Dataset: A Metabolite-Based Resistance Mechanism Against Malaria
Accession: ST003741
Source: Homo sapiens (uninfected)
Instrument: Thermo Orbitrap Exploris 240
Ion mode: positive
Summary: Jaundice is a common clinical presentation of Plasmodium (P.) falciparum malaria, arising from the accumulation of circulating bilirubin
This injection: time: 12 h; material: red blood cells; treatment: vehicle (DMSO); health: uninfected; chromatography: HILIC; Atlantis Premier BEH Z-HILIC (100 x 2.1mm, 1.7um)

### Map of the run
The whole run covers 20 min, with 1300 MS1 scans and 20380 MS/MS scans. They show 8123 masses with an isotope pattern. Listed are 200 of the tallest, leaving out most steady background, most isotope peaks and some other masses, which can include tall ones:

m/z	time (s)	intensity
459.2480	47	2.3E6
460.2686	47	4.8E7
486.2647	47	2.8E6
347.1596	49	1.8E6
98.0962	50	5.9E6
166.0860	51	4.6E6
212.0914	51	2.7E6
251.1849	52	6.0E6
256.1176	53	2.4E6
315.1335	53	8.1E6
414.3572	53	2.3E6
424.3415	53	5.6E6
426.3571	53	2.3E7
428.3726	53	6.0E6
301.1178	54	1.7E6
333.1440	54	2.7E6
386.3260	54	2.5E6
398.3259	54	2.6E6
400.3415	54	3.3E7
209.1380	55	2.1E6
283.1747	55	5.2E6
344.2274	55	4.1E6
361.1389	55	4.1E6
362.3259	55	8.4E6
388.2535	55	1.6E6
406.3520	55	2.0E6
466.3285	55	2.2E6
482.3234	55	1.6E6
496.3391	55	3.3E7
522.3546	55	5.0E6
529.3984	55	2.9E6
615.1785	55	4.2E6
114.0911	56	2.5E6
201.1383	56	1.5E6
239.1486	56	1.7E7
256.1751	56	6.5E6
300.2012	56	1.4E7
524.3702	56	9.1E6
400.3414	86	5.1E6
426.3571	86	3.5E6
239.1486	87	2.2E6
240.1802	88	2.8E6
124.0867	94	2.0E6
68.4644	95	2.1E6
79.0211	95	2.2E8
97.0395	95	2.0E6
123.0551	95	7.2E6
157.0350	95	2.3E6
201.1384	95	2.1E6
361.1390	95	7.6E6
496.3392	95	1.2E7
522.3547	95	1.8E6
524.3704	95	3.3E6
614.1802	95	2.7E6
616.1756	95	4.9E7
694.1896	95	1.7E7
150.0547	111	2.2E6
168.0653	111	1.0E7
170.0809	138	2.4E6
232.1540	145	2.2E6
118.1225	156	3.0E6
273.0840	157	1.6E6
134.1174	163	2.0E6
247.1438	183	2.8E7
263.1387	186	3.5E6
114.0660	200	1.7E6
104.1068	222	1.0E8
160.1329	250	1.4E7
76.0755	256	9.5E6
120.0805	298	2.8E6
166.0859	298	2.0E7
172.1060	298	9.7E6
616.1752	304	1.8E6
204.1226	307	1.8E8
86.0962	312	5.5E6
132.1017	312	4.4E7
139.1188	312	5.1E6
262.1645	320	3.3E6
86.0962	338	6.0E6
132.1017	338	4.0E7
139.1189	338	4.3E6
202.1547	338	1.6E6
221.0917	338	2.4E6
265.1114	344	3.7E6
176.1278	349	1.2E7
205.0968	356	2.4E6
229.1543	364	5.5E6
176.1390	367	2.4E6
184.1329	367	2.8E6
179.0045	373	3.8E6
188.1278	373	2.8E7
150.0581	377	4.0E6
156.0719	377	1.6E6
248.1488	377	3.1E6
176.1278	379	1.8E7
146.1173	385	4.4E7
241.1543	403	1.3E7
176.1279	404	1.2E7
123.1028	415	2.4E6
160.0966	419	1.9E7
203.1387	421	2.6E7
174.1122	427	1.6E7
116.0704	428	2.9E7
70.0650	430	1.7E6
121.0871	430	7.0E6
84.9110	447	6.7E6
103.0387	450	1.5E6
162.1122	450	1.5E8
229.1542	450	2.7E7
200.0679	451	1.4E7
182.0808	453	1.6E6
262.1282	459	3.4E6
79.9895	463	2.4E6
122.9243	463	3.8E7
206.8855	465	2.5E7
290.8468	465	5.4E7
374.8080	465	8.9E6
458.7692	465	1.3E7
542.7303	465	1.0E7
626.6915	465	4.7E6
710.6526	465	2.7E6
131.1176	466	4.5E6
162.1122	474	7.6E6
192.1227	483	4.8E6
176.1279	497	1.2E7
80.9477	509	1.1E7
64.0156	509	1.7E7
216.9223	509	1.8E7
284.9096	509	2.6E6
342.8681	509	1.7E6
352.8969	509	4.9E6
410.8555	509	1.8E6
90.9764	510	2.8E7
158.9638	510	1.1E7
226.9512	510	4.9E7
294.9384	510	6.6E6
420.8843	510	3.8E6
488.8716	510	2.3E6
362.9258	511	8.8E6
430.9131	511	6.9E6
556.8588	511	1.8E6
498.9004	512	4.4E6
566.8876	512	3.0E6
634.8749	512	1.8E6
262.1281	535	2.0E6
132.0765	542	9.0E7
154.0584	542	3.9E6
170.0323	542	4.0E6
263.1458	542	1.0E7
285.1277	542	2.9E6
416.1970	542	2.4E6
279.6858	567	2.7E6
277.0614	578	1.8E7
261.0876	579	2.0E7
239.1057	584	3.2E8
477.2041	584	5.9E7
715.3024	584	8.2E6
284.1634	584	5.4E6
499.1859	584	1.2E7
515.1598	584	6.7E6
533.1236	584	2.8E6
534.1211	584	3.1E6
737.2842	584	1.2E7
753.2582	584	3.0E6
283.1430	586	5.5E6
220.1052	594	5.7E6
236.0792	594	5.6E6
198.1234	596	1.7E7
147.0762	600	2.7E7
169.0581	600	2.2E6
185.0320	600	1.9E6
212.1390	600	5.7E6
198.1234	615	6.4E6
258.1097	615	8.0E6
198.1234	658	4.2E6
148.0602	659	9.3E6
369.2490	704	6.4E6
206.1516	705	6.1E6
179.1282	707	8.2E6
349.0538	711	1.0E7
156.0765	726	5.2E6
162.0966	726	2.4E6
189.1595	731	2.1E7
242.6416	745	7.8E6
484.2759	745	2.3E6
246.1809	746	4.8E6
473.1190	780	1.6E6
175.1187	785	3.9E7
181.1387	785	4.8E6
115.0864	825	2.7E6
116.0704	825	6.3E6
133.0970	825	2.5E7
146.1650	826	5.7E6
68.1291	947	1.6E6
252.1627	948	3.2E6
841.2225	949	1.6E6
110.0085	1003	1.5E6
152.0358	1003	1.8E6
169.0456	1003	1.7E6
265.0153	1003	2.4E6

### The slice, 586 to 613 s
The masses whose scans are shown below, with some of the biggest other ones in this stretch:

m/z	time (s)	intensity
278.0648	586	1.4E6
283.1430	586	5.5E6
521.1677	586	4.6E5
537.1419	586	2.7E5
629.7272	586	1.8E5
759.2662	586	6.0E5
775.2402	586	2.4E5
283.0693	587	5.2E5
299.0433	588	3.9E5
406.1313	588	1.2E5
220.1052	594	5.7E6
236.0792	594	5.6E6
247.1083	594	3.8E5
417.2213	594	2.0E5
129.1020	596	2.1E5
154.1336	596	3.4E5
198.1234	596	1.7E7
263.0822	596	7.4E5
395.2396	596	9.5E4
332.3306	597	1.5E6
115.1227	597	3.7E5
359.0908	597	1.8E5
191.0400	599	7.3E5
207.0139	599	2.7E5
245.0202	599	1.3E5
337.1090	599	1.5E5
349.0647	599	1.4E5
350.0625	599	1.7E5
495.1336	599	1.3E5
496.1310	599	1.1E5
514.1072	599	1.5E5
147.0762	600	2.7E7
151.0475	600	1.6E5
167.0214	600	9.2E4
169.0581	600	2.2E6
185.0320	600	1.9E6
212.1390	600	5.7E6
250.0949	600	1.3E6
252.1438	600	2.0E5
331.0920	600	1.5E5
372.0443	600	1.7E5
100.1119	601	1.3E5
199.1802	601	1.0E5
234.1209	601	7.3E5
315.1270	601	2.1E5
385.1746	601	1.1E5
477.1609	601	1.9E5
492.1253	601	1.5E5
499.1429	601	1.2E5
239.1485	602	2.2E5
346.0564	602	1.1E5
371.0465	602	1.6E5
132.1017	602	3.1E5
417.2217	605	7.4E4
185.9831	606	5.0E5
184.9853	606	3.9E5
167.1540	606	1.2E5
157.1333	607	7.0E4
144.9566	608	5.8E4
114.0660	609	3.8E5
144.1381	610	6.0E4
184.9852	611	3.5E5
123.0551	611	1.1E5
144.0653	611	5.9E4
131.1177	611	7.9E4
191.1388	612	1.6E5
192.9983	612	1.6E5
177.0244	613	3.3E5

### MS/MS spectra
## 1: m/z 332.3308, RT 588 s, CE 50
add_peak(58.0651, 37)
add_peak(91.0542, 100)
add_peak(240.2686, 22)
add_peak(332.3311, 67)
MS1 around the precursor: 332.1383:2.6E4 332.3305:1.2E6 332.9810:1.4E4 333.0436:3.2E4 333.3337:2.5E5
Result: Benzyl-dimethyl-tetradecylammonium, CCCCCCCCCCCCCC[N+](C)(C)Cc1ccccc1 or a close isomer (C23H42N, [M]+). Class: Benzene and substituted derivatives.
Peak assignments: 58.0651 C3H8N+ | 91.0542 C7H7+ | 240.2686 C16H34N+ (loss of C7H8) | 332.3311 C23H42N+ (precursor)

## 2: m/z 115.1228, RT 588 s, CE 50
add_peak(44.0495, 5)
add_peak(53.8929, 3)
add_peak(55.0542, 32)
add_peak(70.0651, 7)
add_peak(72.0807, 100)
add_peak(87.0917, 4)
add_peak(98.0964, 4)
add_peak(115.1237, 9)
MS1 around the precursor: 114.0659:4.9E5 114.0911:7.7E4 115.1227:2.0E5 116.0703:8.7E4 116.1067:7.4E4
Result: C6H15N2+; most likely C6H14N2 as [M+H]+. No structure assigned.
Structure candidates for C6H14N2 [M+H]+, most likely first: 0.05 2,4,5-trimethylimidazolidine, CC1NC(C)C(C)N1 | 0.04 2-methyl-1,3-diazepane, CC1NCCCCN1 | 0.04 N'-ethenylbutane-1,4-diamine, C=CNCCCCN | 0.03 2-(aziridin-1-yl)-2-methylpropan-1-amine, CC(C)(CN)N1CC1 | 0.84 not listed
Peak assignments: 44.0495 C2H6N+ (loss of C4H9N) | 55.0542 C4H7+ (loss of C2H8N2) | 70.0651 C4H8N+ (loss of C2H7N) | 72.0807 C4H10N+ (loss of C2H5N) | 87.0917 C4H11N2+ (loss of C2H4) | 115.1237 C6H15N2+ (precursor)

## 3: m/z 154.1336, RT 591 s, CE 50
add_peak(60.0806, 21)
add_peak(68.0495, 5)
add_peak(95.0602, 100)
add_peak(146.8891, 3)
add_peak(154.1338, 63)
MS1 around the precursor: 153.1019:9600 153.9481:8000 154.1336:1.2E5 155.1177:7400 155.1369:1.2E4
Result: The ion is C8H16N3+. Possibly formed in the source.
Peak assignments: 60.0806 C3H10N+ (loss of C5H6N2) | 68.0495 C4H6N+ (loss of C4H10N2) | 95.0602 C5H7N2+ (loss of C3H9N) | 154.1338 C8H16N3+ (precursor)

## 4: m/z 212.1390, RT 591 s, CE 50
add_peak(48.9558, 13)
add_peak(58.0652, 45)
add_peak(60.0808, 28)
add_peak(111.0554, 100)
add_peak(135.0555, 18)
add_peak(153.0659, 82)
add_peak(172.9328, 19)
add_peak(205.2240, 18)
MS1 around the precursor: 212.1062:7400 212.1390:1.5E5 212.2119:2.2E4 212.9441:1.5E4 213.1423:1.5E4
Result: The ion is C10H18N3O2+.
Peak assignments: 58.0652 C3H8N+ | 60.0808 C3H10N+ | 111.0554 C5H7N2O+ | 135.0555 C7H7N2O+ | 153.0659 C7H9N2O2+ (loss of C3H9N)

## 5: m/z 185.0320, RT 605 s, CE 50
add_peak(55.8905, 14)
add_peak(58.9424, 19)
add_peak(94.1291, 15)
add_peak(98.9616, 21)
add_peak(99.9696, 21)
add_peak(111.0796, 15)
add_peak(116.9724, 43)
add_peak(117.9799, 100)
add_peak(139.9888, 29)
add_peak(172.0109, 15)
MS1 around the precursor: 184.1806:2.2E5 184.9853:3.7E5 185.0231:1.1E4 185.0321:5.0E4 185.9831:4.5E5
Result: The ion is C5H10KN2O3+. Another ion of the same compound would help confirm this. Some main peaks are unassigned, so the spectrum may be mixed. The spectrum may be mixed.

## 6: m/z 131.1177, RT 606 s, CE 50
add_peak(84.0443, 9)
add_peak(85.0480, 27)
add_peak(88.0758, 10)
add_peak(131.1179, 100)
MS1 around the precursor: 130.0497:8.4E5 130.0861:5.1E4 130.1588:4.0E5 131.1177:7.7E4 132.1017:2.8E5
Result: Best ion formula, uncertain: C6H15N2O+. Possibly formed in the source.

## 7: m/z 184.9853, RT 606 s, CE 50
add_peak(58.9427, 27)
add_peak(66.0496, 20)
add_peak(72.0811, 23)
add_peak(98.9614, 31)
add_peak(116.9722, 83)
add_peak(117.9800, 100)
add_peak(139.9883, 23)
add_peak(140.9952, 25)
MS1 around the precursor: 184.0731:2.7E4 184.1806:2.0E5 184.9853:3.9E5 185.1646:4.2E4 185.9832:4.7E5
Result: Reads as inorganic or metal-containing ion.

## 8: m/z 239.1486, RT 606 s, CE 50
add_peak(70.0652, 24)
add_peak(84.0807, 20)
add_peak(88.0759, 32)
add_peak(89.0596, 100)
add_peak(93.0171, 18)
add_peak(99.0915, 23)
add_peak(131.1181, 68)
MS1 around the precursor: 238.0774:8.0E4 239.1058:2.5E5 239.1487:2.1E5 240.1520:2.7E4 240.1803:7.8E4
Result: Formula: undetermined. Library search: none. The spectrum may be mixed.

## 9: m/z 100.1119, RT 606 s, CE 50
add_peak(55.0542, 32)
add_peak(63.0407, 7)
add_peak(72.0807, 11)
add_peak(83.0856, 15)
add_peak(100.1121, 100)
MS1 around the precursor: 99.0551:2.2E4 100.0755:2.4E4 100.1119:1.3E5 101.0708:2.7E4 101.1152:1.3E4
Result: C6H14N+; most likely C6H13N as [M+H]+. No structure assigned.
Structure candidates for C6H13N [M+H]+, most likely first: 0.12 Cyclohexylamine, NC1CCCCC1 | 0.04 2,2,3,3-tetramethylaziridine, CC1(C)NC1(C)C | 0.84 not listed
Peak assignments: 55.0542 C4H7+ (loss of C2H7N) | 72.0807 C4H10N+ (loss of C2H4) | 83.0856 C6H11+ (loss of NH3) | 100.1121 C6H14N+ (precursor)

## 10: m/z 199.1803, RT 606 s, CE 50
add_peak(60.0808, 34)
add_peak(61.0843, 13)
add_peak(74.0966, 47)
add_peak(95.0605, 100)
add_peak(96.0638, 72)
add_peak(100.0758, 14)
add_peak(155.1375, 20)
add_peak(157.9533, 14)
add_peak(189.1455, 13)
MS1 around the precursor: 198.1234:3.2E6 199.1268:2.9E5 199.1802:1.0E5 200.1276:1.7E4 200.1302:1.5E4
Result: Best ion formula, uncertain: C11H23N2O+. The spectrum may be mixed.
Peak assignments: 60.0808 C3H10N+ | 74.0966 C4H12N+ | 95.0605 C5H7N2+ | 100.0758 C5H10NO+ (loss of C6H13N)

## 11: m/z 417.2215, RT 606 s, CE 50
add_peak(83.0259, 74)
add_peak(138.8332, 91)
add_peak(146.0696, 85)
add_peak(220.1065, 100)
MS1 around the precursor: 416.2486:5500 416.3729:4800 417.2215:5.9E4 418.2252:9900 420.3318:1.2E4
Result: [2M+Na]+ of C9H15N3O2; best candidate, uncertain: Hercynine, C[N+](C)(C)C(Cc1cnc[nH]1)C(=O)[O-]. Another ion of the same compound would help confirm this.
Peak assignments: 146.0696 C6H9N3Na+

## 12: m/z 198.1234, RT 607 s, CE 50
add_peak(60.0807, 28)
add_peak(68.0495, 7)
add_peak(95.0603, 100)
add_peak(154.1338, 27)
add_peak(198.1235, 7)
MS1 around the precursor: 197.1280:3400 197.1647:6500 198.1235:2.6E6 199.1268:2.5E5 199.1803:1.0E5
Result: [M+H]+ of C9H15N3O2, probably Hercynine, C[N+](C)(C)C(Cc1cnc[nH]1)C(=O)[O-].
Structure candidates for C9H15N3O2 [M+H]+, most likely first: 0.71 Hercynine, C[N+](C)(C)C(Cc1cnc[nH]1)C(=O)[O-] | 0.29 not listed
Peak assignments: 60.0807 C3H10N+ protonated trimethylamine | 68.0495 C4H6N+ | 95.0603 C5H7N2+ | 154.1338 C8H16N3+ (loss of CO2) | 198.1235 C9H16N3O2+ (precursor)

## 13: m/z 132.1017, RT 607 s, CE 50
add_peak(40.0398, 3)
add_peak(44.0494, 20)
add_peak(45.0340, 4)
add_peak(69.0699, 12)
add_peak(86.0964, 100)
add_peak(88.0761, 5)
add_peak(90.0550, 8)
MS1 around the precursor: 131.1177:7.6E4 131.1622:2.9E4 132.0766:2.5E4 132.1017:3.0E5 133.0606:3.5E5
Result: Likely Leucine, CC(C)CC(N)C(=O)O or a close isomer (C6H13NO2, [M+H]+). Class: Carboxylic acids and derivatives.
Peak assignments: 44.0494 C2H6N+ (loss of C4H8O2) | 45.0340 C2H5O+ (loss of C4H9NO) | 69.0699 C5H9+ (loss of CH5NO2) | 86.0964 C5H12N+ (loss of CH2O2) | 88.0761 C4H10NO+ (loss of C2H4O) | 90.0550 C3H8NO2+ (loss of C3H6)

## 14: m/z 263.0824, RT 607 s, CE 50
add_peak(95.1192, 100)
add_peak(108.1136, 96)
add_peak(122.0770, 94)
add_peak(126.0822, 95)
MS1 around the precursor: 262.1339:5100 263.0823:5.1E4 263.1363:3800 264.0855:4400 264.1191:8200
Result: Best ion formula, uncertain: C8H20KN2O3S+. Another ion of the same compound would help confirm this. Some main peaks are unassigned, so the spectrum may be mixed.

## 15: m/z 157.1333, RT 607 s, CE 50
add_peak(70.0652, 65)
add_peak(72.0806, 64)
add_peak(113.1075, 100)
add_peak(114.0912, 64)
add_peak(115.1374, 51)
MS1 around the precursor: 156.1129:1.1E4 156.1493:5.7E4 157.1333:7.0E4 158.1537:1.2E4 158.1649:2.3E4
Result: C8H17N2O+; most likely C8H16N2O as [M+H]+. No structure assigned.
Peak assignments: 70.0652 C4H8N+ (loss of C4H9NO) | 72.0806 C4H10N+ (loss of C4H7NO) | 113.1075 C6H13N2+ (loss of C2H4O) | 114.0912 C6H12NO+ (loss of C2H5N)

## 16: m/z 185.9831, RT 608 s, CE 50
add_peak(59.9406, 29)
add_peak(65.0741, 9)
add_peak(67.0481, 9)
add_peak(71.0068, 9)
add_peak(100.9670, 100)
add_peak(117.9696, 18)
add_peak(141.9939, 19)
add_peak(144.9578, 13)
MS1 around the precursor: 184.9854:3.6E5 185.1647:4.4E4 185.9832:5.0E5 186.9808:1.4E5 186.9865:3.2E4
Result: Reads as inorganic or metal-containing ion.

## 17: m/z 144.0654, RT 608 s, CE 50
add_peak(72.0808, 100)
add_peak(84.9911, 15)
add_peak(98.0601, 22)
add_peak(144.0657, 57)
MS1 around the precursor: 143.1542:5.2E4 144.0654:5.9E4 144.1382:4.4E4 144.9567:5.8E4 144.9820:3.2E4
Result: C6H10NO3+; most likely C6H9NO3 as [M+H]+. No structure assigned. The spectrum may be mixed.
Structure candidates for C6H9NO3 [M+H]+, most likely first: 0.38 Trimethadione, CN1C(=O)OC(C)(C)C1=O | 0.62 not listed
Peak assignments: 72.0808 C4H10N+ (loss of C2O3) | 84.9911 C3HO3+ (loss of C3H9N) | 98.0601 C5H8NO+ (loss of CH2O2) | 144.0657 C6H10NO3+ (precursor)

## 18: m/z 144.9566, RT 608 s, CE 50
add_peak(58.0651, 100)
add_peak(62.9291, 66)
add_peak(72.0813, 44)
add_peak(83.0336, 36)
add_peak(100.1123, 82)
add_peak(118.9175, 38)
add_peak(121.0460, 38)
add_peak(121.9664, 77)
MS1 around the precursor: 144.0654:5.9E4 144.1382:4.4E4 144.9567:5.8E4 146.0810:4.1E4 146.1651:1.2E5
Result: Reads as inorganic or metal-containing ion. The spectrum may be mixed.

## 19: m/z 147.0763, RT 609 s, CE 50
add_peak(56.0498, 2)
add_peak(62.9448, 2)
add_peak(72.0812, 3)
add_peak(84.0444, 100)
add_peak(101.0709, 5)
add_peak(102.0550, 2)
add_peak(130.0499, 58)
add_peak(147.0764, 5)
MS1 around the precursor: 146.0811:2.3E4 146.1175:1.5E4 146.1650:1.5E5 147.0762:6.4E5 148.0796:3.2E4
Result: Appears at about the same time as scan 5, and the two masses fit one molecule, C5H10N2O3, as [M+K]+ there and [M+H]+ here. [M+H]+ of C5H10N2O3, probably Glutamine, NC(=O)CCC(N)C(=O)O. Class: Carboxylic acids and derivatives.
Structure candidates for C5H10N2O3 [M+H]+, most likely first: 0.79 Glutamine, NC(=O)CCC(N)C(=O)O | 0.21 not listed
Peak assignments: 84.0444 C4H6NO+ (loss of CH5NO2) | 101.0709 C4H9N2O+ (loss of CH2O2) | 130.0499 C5H8NO3+ (loss of NH3) | 147.0764 C5H11N2O3+ (precursor)

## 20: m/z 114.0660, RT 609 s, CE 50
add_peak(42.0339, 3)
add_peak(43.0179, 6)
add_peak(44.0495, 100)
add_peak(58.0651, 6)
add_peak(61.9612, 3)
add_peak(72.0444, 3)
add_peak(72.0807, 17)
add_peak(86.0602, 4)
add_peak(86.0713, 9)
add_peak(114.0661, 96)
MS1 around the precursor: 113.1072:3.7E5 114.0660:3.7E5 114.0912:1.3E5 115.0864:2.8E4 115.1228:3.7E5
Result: [M+H]+ of C4H7N3O, probably Creatinine, CN1CC(=O)NC1=N.
Structure candidates for C4H7N3O [M+H]+, most likely first: 0.87 Creatinine, CN1CC(=O)NC1=N | 0.13 not listed
Peak assignments: 43.0179 C2H3O+ (loss of C2H5N3) | 44.0495 C2H6N+ (loss of C2H2N2O) | 58.0651 C3H8N+ (loss of CN2O) | 86.0713 C3H8N3+ (loss of CO) | 114.0661 C4H8N3O+ (precursor)

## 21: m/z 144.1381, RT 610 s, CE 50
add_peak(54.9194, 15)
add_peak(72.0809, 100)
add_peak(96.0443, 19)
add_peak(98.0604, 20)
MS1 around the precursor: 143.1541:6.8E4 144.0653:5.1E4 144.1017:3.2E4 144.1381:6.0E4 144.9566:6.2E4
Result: C8H18NO+; most likely C8H17NO as [M+H]+. No structure assigned. The spectrum may be mixed.
Peak assignments: 72.0809 C4H10N+ (loss of C4H8O)

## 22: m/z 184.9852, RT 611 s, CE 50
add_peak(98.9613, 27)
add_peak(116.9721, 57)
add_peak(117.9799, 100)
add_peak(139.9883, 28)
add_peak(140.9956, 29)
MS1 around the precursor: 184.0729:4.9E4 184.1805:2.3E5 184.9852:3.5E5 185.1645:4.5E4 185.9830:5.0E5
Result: Reads as inorganic or metal-containing ion.

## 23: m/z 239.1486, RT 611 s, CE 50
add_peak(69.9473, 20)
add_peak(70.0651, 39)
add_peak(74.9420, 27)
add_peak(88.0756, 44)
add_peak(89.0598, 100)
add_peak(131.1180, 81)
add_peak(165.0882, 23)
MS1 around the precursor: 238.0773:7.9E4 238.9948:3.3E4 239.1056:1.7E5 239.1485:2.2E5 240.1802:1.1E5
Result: Formula: undetermined. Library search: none.

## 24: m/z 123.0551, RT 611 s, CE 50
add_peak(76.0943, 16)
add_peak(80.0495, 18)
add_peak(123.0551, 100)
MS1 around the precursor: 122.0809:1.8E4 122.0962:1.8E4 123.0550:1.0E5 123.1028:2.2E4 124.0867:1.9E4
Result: C6H7N2O+; most likely C6H6N2O as [M+H]+. No structure assigned. A better scan would help confirm this.
Structure candidates for C6H6N2O [M+H]+, most likely first: 0.44 Nicotinamide, NC(=O)c1cccnc1 | 0.08 Isonicotinamide, NC(=O)c1ccncc1 | 0.48 not listed
Peak assignments: 80.0495 C5H6N+ (loss of HNCO) | 123.0551 C6H7N2O+ (precursor)

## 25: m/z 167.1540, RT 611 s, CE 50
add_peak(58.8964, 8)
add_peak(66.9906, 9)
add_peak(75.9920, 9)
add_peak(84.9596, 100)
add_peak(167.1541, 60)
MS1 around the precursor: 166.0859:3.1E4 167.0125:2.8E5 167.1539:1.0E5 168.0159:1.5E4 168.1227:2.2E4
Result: Best ion formula, uncertain: C10H19N2+. Some main peaks are unassigned, so the spectrum may be mixed. The spectrum may be mixed.

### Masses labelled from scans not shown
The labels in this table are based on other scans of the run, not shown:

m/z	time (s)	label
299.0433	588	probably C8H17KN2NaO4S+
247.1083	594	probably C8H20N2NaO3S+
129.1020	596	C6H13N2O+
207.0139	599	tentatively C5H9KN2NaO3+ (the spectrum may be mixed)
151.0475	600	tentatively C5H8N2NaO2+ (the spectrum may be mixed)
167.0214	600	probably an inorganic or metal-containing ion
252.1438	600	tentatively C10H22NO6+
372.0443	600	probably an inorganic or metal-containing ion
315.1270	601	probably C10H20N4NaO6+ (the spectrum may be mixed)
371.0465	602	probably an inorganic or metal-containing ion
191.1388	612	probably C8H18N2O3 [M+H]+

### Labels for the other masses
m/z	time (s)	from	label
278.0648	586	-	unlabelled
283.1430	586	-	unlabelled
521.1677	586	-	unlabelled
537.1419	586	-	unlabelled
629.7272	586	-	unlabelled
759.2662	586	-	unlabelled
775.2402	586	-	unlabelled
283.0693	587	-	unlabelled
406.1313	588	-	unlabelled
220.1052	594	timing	probably [M+Na]+ of the molecule that gives 198.1234 (likely Hercynine)
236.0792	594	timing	probably [M+K]+ of the molecule that gives 198.1234 (likely Hercynine)
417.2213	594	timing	probably [2M+Na]+ of the molecule that gives 198.1234 (likely Hercynine)
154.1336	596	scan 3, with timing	C8H16N3+, probably an in-source fragment of the molecule that gives 198.1234 (likely Hercynine)
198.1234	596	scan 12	likely Hercynine, C9H15N3O2 [M+H]+
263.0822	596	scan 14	tentatively C8H20KN2O3S+ (the spectrum may be mixed)
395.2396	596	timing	probably [2M+H]+ of the molecule that gives 198.1234 (likely Hercynine)
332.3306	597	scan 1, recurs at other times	Benzyl-dimethyl-tetradecylammonium or an isomer, C23H42N [M]+, usually a lab contaminant (perhaps background, or a peak's tail)
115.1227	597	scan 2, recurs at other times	probably C6H14N2 [M+H]+ (perhaps background, or a peak's tail)
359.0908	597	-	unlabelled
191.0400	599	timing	probably [M+2Na-H]+ of the molecule that gives 147.0762 (likely Glutamine)
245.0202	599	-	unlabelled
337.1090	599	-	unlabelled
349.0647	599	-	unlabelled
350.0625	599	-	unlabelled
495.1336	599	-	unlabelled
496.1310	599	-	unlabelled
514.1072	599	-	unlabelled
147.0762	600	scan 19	likely Glutamine, C5H10N2O3 [M+H]+
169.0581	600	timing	probably [M+Na]+ of the molecule that gives 147.0762 (likely Glutamine)
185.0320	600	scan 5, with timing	probably [M+K]+ of the molecule that gives 147.0762 (likely Glutamine)
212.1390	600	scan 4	C10H18N3O2+, which with 234.1209 and 250.0949 fits [M+H]+ of C10H17N3O2
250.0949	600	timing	probably [M+K]+ of the molecule that gives 212.1390 (C10H17N3O2)
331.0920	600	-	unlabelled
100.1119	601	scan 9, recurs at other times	probably C6H13N [M+H]+ (perhaps background, or a peak's tail)
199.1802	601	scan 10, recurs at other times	tentatively C11H23N2O+ (the spectrum may be mixed) (perhaps background, or a peak's tail)
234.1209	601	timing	probably [M+Na]+ of the molecule that gives 212.1390 (C10H17N3O2)
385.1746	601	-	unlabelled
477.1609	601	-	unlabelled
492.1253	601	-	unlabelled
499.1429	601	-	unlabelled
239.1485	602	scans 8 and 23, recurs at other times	unlabelled (perhaps background, or a peak's tail)
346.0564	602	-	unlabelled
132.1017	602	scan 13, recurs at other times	likely Leucine or an isomer, C6H13NO2 [M+H]+ (perhaps background, or a peak's tail)
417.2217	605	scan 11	tentatively Hercynine, C9H15N3O2 [2M+Na]+
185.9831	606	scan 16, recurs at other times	probably an inorganic or metal-containing ion (perhaps background, or a peak's tail)
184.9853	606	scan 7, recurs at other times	probably an inorganic or metal-containing ion (perhaps background, or a peak's tail)
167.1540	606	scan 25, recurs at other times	tentatively C10H19N2+ (the spectrum may be mixed) (perhaps background, or a peak's tail)
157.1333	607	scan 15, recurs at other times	probably C8H16N2O [M+H]+ (perhaps background, or a peak's tail)
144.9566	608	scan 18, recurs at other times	probably an inorganic or metal-containing ion (perhaps background, or a peak's tail)
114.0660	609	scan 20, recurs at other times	likely Creatinine, C4H7N3O [M+H]+ (perhaps background, or a peak's tail)
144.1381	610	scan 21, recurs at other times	probably C8H17NO [M+H]+ (the spectrum may be mixed) (perhaps background, or a peak's tail)
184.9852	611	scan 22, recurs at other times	probably an inorganic or metal-containing ion (perhaps background, or a peak's tail)
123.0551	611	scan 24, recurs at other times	probably C6H6N2O [M+H]+ (perhaps background, or a peak's tail)
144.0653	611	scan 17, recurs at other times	probably C6H9NO3 [M+H]+ (the spectrum may be mixed) (perhaps background, or a peak's tail)
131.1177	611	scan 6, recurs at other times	tentatively C6H15N2O+ (perhaps background, or a peak's tail)
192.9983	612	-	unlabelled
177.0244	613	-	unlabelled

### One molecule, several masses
- At 596 s, 6 masses probably come from one molecule, likely Hercynine (C9H15N3O2): 198.1234 [M+H]+, 220.1052 [M+Na]+, 236.0792 [M+K]+, 395.2396 [2M+H]+, 417.2213 [2M+Na]+ and 154.1336 fragment.
- At 600 s, 4 masses probably come from one molecule, likely Glutamine (C5H10N2O3): 147.0762 [M+H]+, 169.0581 [M+Na]+, 185.0320 [M+K]+ and 191.0400 [M+2Na-H]+.
- At 600 s, 3 masses probably come from one molecule, C10H17N3O2: 212.1390 [M+H]+, 234.1209 [M+Na]+ and 250.0949 [M+K]+.